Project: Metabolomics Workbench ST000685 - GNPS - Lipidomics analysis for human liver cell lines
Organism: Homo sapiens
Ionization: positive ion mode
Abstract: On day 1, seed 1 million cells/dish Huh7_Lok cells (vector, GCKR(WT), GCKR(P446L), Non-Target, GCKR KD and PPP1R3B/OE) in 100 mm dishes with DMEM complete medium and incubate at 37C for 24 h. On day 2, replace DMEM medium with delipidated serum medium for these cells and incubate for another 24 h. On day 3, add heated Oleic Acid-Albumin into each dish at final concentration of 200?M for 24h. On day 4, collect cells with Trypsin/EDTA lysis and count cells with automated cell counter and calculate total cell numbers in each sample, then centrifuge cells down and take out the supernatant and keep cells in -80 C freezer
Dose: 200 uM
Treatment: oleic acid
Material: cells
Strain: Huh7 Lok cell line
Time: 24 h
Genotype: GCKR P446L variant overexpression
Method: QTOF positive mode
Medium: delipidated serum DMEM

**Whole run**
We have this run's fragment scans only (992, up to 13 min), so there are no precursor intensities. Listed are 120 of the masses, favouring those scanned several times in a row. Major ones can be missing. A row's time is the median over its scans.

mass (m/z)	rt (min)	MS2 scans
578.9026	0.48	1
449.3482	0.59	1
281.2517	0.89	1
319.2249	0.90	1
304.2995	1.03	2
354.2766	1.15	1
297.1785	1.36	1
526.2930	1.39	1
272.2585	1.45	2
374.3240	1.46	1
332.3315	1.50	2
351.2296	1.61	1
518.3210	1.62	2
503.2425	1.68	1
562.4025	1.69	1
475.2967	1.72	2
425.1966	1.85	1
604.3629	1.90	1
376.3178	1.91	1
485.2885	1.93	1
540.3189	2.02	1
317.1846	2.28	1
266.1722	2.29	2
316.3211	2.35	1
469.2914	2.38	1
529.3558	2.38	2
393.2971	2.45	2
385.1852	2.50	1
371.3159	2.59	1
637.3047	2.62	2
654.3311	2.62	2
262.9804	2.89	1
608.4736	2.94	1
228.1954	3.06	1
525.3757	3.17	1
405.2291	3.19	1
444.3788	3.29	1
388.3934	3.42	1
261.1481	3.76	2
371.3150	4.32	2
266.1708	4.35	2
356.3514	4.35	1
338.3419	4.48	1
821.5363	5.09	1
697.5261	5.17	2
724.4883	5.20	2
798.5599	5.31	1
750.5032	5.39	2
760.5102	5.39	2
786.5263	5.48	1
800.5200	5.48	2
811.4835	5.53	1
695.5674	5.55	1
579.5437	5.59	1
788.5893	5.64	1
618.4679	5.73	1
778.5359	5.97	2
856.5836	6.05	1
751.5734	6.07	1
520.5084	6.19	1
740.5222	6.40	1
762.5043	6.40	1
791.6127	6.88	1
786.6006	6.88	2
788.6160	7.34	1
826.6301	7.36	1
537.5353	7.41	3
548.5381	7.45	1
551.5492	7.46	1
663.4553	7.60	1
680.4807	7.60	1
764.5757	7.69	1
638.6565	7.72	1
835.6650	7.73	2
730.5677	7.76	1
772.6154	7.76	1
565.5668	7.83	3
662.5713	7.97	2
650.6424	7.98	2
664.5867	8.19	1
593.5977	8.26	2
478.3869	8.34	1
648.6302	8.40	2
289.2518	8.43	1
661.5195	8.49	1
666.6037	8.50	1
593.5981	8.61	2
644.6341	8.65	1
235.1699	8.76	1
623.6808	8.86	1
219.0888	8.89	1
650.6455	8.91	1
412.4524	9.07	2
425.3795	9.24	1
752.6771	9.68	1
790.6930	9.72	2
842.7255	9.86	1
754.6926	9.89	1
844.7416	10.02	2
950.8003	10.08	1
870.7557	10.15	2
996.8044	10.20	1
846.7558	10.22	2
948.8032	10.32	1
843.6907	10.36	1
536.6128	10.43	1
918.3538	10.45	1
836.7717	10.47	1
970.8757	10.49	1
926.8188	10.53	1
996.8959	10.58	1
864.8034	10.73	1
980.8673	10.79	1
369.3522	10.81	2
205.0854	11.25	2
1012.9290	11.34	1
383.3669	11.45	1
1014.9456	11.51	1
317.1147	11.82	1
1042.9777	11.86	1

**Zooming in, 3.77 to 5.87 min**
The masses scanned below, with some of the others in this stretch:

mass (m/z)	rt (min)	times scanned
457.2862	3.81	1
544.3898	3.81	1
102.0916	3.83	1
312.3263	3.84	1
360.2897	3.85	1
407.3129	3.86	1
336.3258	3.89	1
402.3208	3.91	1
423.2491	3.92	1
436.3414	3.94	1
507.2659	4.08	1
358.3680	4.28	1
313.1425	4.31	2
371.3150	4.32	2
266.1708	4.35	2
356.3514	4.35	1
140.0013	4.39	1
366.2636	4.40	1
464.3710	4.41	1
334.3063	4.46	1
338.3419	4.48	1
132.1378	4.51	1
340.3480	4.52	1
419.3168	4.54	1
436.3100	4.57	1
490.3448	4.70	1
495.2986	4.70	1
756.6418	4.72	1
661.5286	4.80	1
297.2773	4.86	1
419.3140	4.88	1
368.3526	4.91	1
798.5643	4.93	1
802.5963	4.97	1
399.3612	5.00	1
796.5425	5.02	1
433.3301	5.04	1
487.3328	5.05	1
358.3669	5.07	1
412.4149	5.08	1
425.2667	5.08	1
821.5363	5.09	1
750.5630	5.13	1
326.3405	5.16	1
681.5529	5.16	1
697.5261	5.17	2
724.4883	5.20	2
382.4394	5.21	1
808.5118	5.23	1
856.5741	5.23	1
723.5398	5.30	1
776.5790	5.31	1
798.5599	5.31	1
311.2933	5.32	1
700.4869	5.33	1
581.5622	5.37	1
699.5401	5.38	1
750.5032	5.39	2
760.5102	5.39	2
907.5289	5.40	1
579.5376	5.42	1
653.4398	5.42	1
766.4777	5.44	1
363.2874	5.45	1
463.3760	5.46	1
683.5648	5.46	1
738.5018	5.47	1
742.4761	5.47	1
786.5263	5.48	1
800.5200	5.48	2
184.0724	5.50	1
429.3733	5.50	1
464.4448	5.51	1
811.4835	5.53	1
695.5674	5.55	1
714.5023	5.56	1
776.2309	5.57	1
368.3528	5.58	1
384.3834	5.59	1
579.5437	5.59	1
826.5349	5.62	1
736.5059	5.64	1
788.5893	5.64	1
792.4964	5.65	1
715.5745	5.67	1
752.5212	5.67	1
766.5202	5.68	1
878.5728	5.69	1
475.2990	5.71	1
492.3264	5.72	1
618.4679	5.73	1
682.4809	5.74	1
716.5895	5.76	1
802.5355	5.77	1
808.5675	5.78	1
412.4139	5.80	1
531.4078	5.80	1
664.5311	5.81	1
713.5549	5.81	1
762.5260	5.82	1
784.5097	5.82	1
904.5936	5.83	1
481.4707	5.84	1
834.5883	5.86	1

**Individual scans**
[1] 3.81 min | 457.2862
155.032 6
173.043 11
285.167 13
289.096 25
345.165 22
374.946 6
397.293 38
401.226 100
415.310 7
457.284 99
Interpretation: Tentative composition C28H42O3P+. This scan alone may not settle the call.

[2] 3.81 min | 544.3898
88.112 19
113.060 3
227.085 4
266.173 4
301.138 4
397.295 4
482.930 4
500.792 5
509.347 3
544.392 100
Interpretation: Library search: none. Formula: undetermined. Fragments with one fitting formula: 113.060 C6H9O2+, 88.112 C5H14N+.

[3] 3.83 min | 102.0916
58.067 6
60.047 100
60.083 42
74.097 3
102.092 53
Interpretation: Tentative composition C5H12NO+.

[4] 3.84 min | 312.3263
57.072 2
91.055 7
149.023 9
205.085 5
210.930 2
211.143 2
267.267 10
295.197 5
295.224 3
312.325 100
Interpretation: Tentative composition C20H42NO+.

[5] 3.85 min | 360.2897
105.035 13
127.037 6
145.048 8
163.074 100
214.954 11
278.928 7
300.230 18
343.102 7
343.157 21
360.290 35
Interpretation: Tentative composition C23H38NO2+.
Annotated peaks:
163.074 C10H11O2+
300.230 C20H30NO+
360.290 precursor

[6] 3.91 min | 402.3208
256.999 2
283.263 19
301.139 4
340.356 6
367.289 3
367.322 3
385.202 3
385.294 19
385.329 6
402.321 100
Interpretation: Tentative composition C22H44NO5+. This spectrum alone may not be enough to confirm it.
Annotated peaks:
283.263 C18H35O2+
385.294 C22H41O5+
402.321 precursor

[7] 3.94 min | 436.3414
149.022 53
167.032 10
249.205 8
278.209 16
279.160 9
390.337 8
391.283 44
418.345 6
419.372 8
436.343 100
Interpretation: Tentative composition C26H46NO4+.
Annotated peaks:
149.022 C8H5O3+
249.205 C13H29O4+
279.160 C16H23O4+
390.337 C25H44NO2+
391.283 C24H39O4+
436.343 precursor

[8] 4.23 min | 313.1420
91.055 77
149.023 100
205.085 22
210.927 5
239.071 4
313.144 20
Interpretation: [M+H]+ of C19H20O4; probably Benzyl butyl phthalate, CCCCOC(=O)c1ccccc1C(=O)OCc1ccccc1 or a near isomer. Class: Benzene and substituted derivatives.
Annotated peaks:
91.055 C7H7+
149.023 C8H5O3+
205.085 C12H13O3+
239.071 C15H11O3+
313.144 precursor
Structure candidates for C19H20O4 [M+H]+, most likely first:
Benzyl butyl phthalate, CCCCOC(=O)c1ccccc1C(=O)OCc1ccccc1, p=0.45
none of these, p=0.55

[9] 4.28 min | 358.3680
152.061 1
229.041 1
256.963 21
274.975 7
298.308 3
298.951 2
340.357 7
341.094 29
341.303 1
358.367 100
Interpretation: Tentative composition C22H48NO2+.

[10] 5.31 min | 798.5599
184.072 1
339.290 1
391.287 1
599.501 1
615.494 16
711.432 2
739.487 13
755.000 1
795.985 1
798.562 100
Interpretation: Likely the lipid PC 34:1;O (C42H82NO9P, [M+Na]+).
Annotated peaks:
339.290 C21H39O3+
739.487 C39H73NaO9P+
798.562 precursor

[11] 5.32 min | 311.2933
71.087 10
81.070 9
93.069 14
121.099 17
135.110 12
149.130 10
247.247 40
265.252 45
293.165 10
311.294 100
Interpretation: Ion C20H39O2+, likely [M+H]+ of C20H38O2; structure open.

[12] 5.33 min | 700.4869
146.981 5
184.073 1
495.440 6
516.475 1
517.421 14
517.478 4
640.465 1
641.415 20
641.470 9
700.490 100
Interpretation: Tentatively the lipid PC 28:0 (C36H72NO8P, [M+Na]+).
Annotated peaks:
146.981 C2H5NaO4P+
517.478 C31H65O5+
640.465 C34H68NNaO6P+
641.415 C33H63NaO8P+
700.490 precursor

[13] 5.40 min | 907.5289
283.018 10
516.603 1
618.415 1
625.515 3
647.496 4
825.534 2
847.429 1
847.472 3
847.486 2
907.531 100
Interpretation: Likely the lipid PI 38:5 (C47H81O13P, [M+Na]+).
Annotated peaks:
283.018 C6H13NaO9P+
847.472 C44H73NaO12P+
907.531 precursor

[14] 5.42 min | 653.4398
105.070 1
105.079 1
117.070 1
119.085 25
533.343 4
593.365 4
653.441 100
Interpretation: Tentative composition C40H61O7+. This ion alone may not settle the call.
Annotated peaks:
105.070 C8H9+
119.085 C9H11+
533.343 C31H49O7+
653.441 precursor

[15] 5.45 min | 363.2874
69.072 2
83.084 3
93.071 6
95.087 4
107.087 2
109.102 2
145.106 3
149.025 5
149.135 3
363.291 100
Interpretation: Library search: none. Formula: undetermined. Fragments with one fitting formula: 93.071 C7H9+.

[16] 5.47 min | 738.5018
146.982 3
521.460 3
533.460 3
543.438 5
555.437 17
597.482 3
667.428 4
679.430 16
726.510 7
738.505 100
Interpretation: Ion C39H74NNaO8P+, likely [M+Na]+ of C39H74NO8P; structure open. Class: Glycerophospholipids.
Annotated peaks:
146.982 C2H5NaO4P+
521.460 C36H59NO+•
597.482 C37H66NaO4+
667.428 C35H65NaO8P+
679.430 C36H65NaO8P+
738.505 precursor

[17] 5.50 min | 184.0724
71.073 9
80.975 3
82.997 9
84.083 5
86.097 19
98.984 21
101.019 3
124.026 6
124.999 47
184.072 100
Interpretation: Composition C5H15NO4P+; not identified further. Possibly formed in the source.
Annotated peaks:
80.975 H2O3P+
86.097 C5H12N+
98.984 H4O4P+
124.999 C2H6O4P+
184.072 precursor

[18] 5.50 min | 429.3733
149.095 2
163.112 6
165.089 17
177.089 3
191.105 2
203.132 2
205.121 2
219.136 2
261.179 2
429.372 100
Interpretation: Composition C29H49O2+; not identified further.

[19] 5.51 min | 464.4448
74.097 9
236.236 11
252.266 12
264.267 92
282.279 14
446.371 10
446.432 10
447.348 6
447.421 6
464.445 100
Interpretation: ceramide; Cer 18:1;O2/12:0; C30H59NO3; [M+H-H2O]+.
Annotated peaks:
74.097 C4H12N+
236.236 C16H30N+
264.267 C18H34N+
282.279 C18H36NO+
446.432 C30H56NO+
447.421 C30H55O2+
464.445 precursor

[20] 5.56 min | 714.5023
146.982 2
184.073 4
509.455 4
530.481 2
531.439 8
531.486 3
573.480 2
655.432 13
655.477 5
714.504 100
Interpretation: Composition C37H74NNaO8P+; not identified further. Class: Glycerophospholipids.
Annotated peaks:
146.982 C2H5NaO4P+
655.432 C34H65NaO8P+
714.504 precursor

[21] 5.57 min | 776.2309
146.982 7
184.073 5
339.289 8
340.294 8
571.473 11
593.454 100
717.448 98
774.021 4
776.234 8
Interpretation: Likely siloxane background ion. This scan alone may not settle the call.

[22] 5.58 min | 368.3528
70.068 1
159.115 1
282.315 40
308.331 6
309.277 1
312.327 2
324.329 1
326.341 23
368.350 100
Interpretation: Composition C23H46NO2+; not identified further.
Annotated peaks:
282.315 C19H40N+
308.331 C21H42N+
312.327 C20H42NO+
326.341 C21H44NO+
368.350 precursor

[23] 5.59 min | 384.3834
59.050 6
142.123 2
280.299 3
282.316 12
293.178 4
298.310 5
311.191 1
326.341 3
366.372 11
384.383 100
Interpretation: Composition C24H50NO2+; not identified further.
Annotated peaks:
59.050 C3H7O+
142.123 C8H16NO+
280.299 C19H38N+
282.316 C19H40N+
298.310 C19H40NO+
326.341 C21H44NO+
366.372 C24H48NO+
384.383 precursor

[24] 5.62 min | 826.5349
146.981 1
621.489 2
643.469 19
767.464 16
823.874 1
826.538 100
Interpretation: Ion C46H78NNaO8P+, likely [M+Na]+ of C46H78NO8P; structure open.
Annotated peaks:
146.981 C2H5NaO4P+
621.489 C41H65O4+
767.464 C43H69NaO8P+
826.538 precursor

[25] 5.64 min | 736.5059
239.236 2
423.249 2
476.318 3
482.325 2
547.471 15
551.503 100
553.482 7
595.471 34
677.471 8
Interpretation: Tentative composition C40H76KNO6P+. This ion alone may not settle the call.

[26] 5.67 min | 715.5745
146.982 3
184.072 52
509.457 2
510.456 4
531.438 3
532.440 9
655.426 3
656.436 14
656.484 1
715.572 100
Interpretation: Likely the lipid SM 35:2;O2 (C40H79N2O6P, [M+H]+).
Annotated peaks:
184.072 C5H15NO4P+
715.572 precursor

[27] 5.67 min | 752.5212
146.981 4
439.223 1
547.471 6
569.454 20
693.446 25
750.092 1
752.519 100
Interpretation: Ion C40H76NNaO8P+, likely [M+Na]+ of C40H76NO8P; structure open. Class: Glycerophospholipids.
Annotated peaks:
146.981 C2H5NaO4P+
693.446 C37H67NaO8P+
752.519 precursor

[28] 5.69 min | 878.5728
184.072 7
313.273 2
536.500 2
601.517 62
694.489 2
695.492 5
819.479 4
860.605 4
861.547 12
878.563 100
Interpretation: Lipid: PI 36:3 (C45H81O13P, [M+NH4]+). Only the total of carbons and double bonds is known.
Annotated peaks:
601.517 C39H69O4+
861.547 C45H82O13P+

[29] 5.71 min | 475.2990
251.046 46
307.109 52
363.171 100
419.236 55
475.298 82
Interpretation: Ion C28H44O4P+, likely [M+H]+ of C28H43O4P; structure open.
Annotated peaks:
251.046 C12H12O4P+
307.109 C16H20O4P+
363.171 C20H28O4P+
419.236 C24H36O4P+
475.298 precursor
Structure candidates for C28H43O4P [M+H]+, most likely first:
bis(2,4-ditert-butylphenyl) hydrogen phosphate, CC(C)(C)c1ccc(OP(=O)(O)Oc2ccc(C(C)(C)C)cc2C(C)(C)C)c(C(C)(C)C)c1, p=0.36
none of these, p=0.64

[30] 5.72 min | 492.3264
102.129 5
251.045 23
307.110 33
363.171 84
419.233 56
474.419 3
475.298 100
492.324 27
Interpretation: Appears at about the same time as scan 29, and the two masses fit one molecule, C28H43O4P, as [M+H]+ there and [M+NH4]+ here. That would make the ion C28H47NO4P+.
Annotated peaks:
251.045 C12H12O4P+
307.110 C16H20O4P+
363.171 C20H28O4P+
419.233 C24H36O4P+
475.298 C28H44O4P+
492.324 precursor
Structure candidates for C28H43O4P [M+NH4]+, most likely first:
bis(2,4-ditert-butylphenyl) hydrogen phosphate, CC(C)(C)c1ccc(OP(=O)(O)Oc2ccc(C(C)(C)C)cc2C(C)(C)C)c(C(C)(C)C)c1, p=0.43
none of these, p=0.57

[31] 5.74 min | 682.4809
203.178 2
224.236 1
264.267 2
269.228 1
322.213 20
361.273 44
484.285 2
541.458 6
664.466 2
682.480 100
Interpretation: Tentative composition C38H69NO7P+.
Annotated peaks:
203.178 C15H23+
322.213 C15H33NO4P+
361.273 C23H37O3+
541.458 C36H61O3+
664.466 C38H67NO6P+
682.480 precursor

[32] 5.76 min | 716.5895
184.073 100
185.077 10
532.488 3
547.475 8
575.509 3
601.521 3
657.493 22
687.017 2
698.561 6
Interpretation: Likely the lipid PC O-33:0 (C41H84NO7P, [M+H-H2O]+).
Annotated peaks:
184.073 C5H15NO4P+

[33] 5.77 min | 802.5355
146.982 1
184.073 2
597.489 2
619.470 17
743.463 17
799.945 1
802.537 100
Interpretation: Likely the lipid PC 36:5 (C44H78NO8P, [M+Na]+).
Annotated peaks:
146.982 C2H5NaO4P+
743.463 C41H69NaO8P+
802.537 precursor

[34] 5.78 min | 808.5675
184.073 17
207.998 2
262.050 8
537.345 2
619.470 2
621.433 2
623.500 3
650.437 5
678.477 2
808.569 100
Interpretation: Tentative composition C42H83NO11P+.
Annotated peaks:
184.073 C5H15NO4P+
619.470 C34H68O7P+
650.437 C33H65NO9P+
808.569 precursor
Structure candidates for C42H82NO11P [M+H]+, most likely first:
CCCCCCCCCCCCCCCC(=O)OCC(COP(=O)([O-])OCC[N+](C)(C)C)OC(=O)CCCCCCCC1OOC(CCCCCCCC)O1, p=0.31
CCCCCCCCCCCCCCCC(=O)OCC(COP(=O)(O)OCCN(C)CC)OC(=O)CCCCCCCC1OOC(CCCCCCCC)O1, p=0.03
none of these, p=0.66

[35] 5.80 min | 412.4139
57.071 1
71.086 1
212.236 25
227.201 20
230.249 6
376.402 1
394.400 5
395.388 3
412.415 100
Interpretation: Ion C26H54NO2+, likely [M+H]+ of C26H53NO2; structure open. Class: Fatty Acyls.
Annotated peaks:
212.236 C14H30N+
227.201 C14H27O2+
230.249 C14H32NO+
395.388 C26H51O2+
412.415 precursor
Structure candidates for C26H53NO2 [M+H]+, most likely first:
CCCCCCCCCCCCNCCOC(=O)CCCCCCCCCCC (in silico), p=0.14
none of these, p=0.86

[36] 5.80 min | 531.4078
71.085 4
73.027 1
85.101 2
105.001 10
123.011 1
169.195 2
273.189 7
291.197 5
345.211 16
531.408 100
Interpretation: [M+H]+ of C30H58O5S; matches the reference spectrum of CCCCCCCCCCCCOC(=O)CCSCCC(=O)OCCCCCCC(O)CCCCC. Chain, branch and double-bond positions are not determined.
Annotated peaks:
71.085 C5H11+
73.027 C3H5O2+
85.101 C6H13+
105.001 C3H5O2S+
123.011 C3H7O3S+
169.195 C12H25+
273.189 C15H29O2S+
291.197 C15H31O3S+
345.211 C18H33O4S+
531.408 precursor

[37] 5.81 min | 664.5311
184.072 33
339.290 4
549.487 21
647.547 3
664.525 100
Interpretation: Lipid: PC O-28:0 (C36H74NO7P, [M+H]+). Sum composition; the individual chains are not resolved.
Annotated peaks:
184.072 C5H15NO4P+
339.290 C21H39O3+
549.487 C35H65O4+
664.525 precursor

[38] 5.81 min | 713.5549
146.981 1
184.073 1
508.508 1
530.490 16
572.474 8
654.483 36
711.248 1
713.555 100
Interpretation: Ion C38H79N2NaO6P+, likely [M+Na]+ of C38H79N2O6P; structure open. Class: Sphingolipids.
Annotated peaks:
572.474 C31H68NNaO4P+
654.483 C35H70NNaO6P+
713.555 precursor

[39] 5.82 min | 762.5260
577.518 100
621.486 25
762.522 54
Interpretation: Composition C40H77NO10P+; not identified further. Class: Glycerophospholipids.
Annotated peaks:
577.518 C37H69O4+
621.486 C34H70O7P+
762.522 precursor

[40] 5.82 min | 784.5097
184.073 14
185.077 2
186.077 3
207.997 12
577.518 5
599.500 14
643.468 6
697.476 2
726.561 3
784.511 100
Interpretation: Composition C40H76NNaO10P+; not identified further. Class: Glycerophospholipids. This ion alone may not settle the call.
Annotated peaks:
207.997 C3H8NNaO6P+
784.511 precursor

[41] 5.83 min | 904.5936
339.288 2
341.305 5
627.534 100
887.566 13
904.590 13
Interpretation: Ion C47H87NO13P+, likely [M+NH4]+ of C47H83O13P; structure open.
Annotated peaks:
341.305 C21H41O3+
627.534 C41H71O4+
887.566 C47H84O13P+
904.590 precursor

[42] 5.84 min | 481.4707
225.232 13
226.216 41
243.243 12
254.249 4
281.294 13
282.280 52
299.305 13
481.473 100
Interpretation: Ion C30H61N2O2+, likely [M+H]+ of C30H60N2O2; structure open.
Annotated peaks:
225.232 C14H29N2+
226.216 C14H28NO+
243.243 C14H31N2O+
281.294 C18H37N2+
282.280 C18H36NO+
299.305 C18H39N2O+
481.473 precursor
Structure candidates for C30H60N2O2 [M+H]+, most likely first:
CCCCCCCCCCCCCCCC(=O)NCCNC(=O)CCCCCCCCCCC (in silico), p=0.18
none of these, p=0.82

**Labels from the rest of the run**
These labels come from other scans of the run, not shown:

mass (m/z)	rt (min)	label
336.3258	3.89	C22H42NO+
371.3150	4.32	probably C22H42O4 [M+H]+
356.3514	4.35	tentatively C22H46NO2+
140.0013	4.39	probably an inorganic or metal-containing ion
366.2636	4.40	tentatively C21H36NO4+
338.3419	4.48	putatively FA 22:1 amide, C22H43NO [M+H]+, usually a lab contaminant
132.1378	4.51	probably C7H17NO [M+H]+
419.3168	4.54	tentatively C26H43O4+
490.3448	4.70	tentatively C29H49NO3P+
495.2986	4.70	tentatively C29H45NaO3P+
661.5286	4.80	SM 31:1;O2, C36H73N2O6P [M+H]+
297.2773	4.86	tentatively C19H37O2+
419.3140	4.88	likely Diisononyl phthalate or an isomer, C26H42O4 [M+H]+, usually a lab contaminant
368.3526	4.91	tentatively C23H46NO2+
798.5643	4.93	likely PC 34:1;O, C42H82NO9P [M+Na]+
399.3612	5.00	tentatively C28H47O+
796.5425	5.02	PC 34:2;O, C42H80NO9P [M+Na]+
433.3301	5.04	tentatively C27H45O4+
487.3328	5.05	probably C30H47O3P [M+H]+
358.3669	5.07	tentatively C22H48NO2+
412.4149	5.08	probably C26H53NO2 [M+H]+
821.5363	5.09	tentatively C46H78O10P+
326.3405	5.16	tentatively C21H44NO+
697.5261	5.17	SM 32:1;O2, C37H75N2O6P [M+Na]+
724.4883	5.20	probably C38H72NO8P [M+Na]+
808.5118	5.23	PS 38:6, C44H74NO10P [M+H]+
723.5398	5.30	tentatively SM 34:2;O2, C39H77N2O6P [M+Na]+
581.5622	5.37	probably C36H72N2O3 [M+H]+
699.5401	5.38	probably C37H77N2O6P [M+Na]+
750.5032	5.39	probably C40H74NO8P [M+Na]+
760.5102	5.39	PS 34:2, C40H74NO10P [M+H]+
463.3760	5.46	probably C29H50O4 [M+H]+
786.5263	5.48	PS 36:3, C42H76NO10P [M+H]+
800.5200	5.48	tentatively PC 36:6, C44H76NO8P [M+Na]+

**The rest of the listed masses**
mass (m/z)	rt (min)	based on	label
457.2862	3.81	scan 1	tentatively C28H42O3P+
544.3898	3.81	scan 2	unlabelled
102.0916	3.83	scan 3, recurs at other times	tentatively C5H12NO+ (perhaps background, or a peak's tail)
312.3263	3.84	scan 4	tentatively C20H42NO+
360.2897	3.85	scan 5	tentatively C23H38NO2+
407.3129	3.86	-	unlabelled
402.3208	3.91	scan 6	tentatively C22H44NO5+
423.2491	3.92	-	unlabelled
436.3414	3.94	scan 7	tentatively C26H46NO4+
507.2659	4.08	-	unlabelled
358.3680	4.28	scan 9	tentatively C22H48NO2+
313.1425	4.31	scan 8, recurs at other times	likely Benzyl butyl phthalate or an isomer, C19H20O4 [M+H]+, usually a lab contaminant (perhaps background, or a peak's tail)
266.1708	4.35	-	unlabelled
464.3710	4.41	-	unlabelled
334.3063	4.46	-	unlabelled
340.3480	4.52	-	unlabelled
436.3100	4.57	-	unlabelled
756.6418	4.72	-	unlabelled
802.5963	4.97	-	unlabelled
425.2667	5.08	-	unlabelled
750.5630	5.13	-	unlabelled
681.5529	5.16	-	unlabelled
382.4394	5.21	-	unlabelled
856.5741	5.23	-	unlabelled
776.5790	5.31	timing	probably [M+H]+ of the molecule that gives 798.5599 (likely PC 34:1;O)
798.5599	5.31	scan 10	likely PC 34:1;O, C42H82NO9P [M+Na]+
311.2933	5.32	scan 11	probably C20H38O2 [M+H]+
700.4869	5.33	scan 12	tentatively PC 28:0, C36H72NO8P [M+Na]+
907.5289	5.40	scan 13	likely PI 38:5, C47H81O13P [M+Na]+
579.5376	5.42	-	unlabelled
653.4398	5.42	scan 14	tentatively C40H61O7+
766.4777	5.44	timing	probably [M+K]+ of the molecule that gives 750.5032 (C40H74NO8P)
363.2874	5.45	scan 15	unlabelled
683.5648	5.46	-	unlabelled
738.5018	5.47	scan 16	probably C39H74NO8P [M+Na]+
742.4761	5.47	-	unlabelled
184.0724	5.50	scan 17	C5H15NO4P+
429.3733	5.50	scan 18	probably C29H49O2+
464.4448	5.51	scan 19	Cer 18:1;O2/12:0, C30H59NO3 [M+H-H2O]+
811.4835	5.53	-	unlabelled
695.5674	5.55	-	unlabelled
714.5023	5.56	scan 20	C37H74NNaO8P+
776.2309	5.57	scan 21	probably a siloxane background ion
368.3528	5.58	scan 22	C23H46NO2+
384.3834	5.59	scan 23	C24H50NO2+
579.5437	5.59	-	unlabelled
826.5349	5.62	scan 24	probably C46H78NO8P [M+Na]+
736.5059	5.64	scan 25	tentatively C40H76KNO6P+
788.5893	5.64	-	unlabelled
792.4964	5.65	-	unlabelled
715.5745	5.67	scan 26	likely SM 35:2;O2, C40H79N2O6P [M+H]+
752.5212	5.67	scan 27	probably C40H76NO8P [M+Na]+
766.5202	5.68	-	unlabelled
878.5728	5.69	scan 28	PI 36:3, C45H81O13P [M+NH4]+
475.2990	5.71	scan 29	probably C28H43O4P [M+H]+
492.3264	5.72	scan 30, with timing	probably [M+NH4]+ of the molecule that gives 475.2990 (C28H43O4P)
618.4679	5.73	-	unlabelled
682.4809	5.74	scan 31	tentatively C38H69NO7P+
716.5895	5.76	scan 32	likely PC O-33:0, C41H84NO7P [M+H-H2O]+
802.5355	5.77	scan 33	likely PC 36:5, C44H78NO8P [M+Na]+
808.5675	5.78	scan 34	tentatively C42H83NO11P+
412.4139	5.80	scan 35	probably C26H53NO2 [M+H]+
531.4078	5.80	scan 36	putatively CCCCCCCCCCCCOC(=O)CCSCCC(=O)OCCCCCCC(O)CCCCC or an isomer, C30H58O5S [M+H]+, usually a lab contaminant
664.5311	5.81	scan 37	PC O-28:0, C36H74NO7P [M+H]+
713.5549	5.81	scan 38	probably C38H79N2O6P [M+Na]+
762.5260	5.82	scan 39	C40H77NO10P+
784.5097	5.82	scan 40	probably C40H76NNaO10P+
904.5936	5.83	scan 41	probably C47H83O13P [M+NH4]+
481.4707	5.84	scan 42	probably C30H60N2O2 [M+H]+
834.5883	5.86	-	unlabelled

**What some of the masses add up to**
- At 5.31 min, 2 masses probably come from one molecule, likely PC 34:1;O (C42H82NO9P): 798.5599 [M+Na]+ and 776.5790 [M+H]+.
- At 5.39 min, 2 masses probably come from one molecule, C40H74NO8P: 750.5032 [M+Na]+ and 766.4777 [M+K]+.
- At 5.71 min, 2 masses probably come from one molecule, C28H43O4P: 475.2990 [M+H]+ and 492.3264 [M+NH4]+.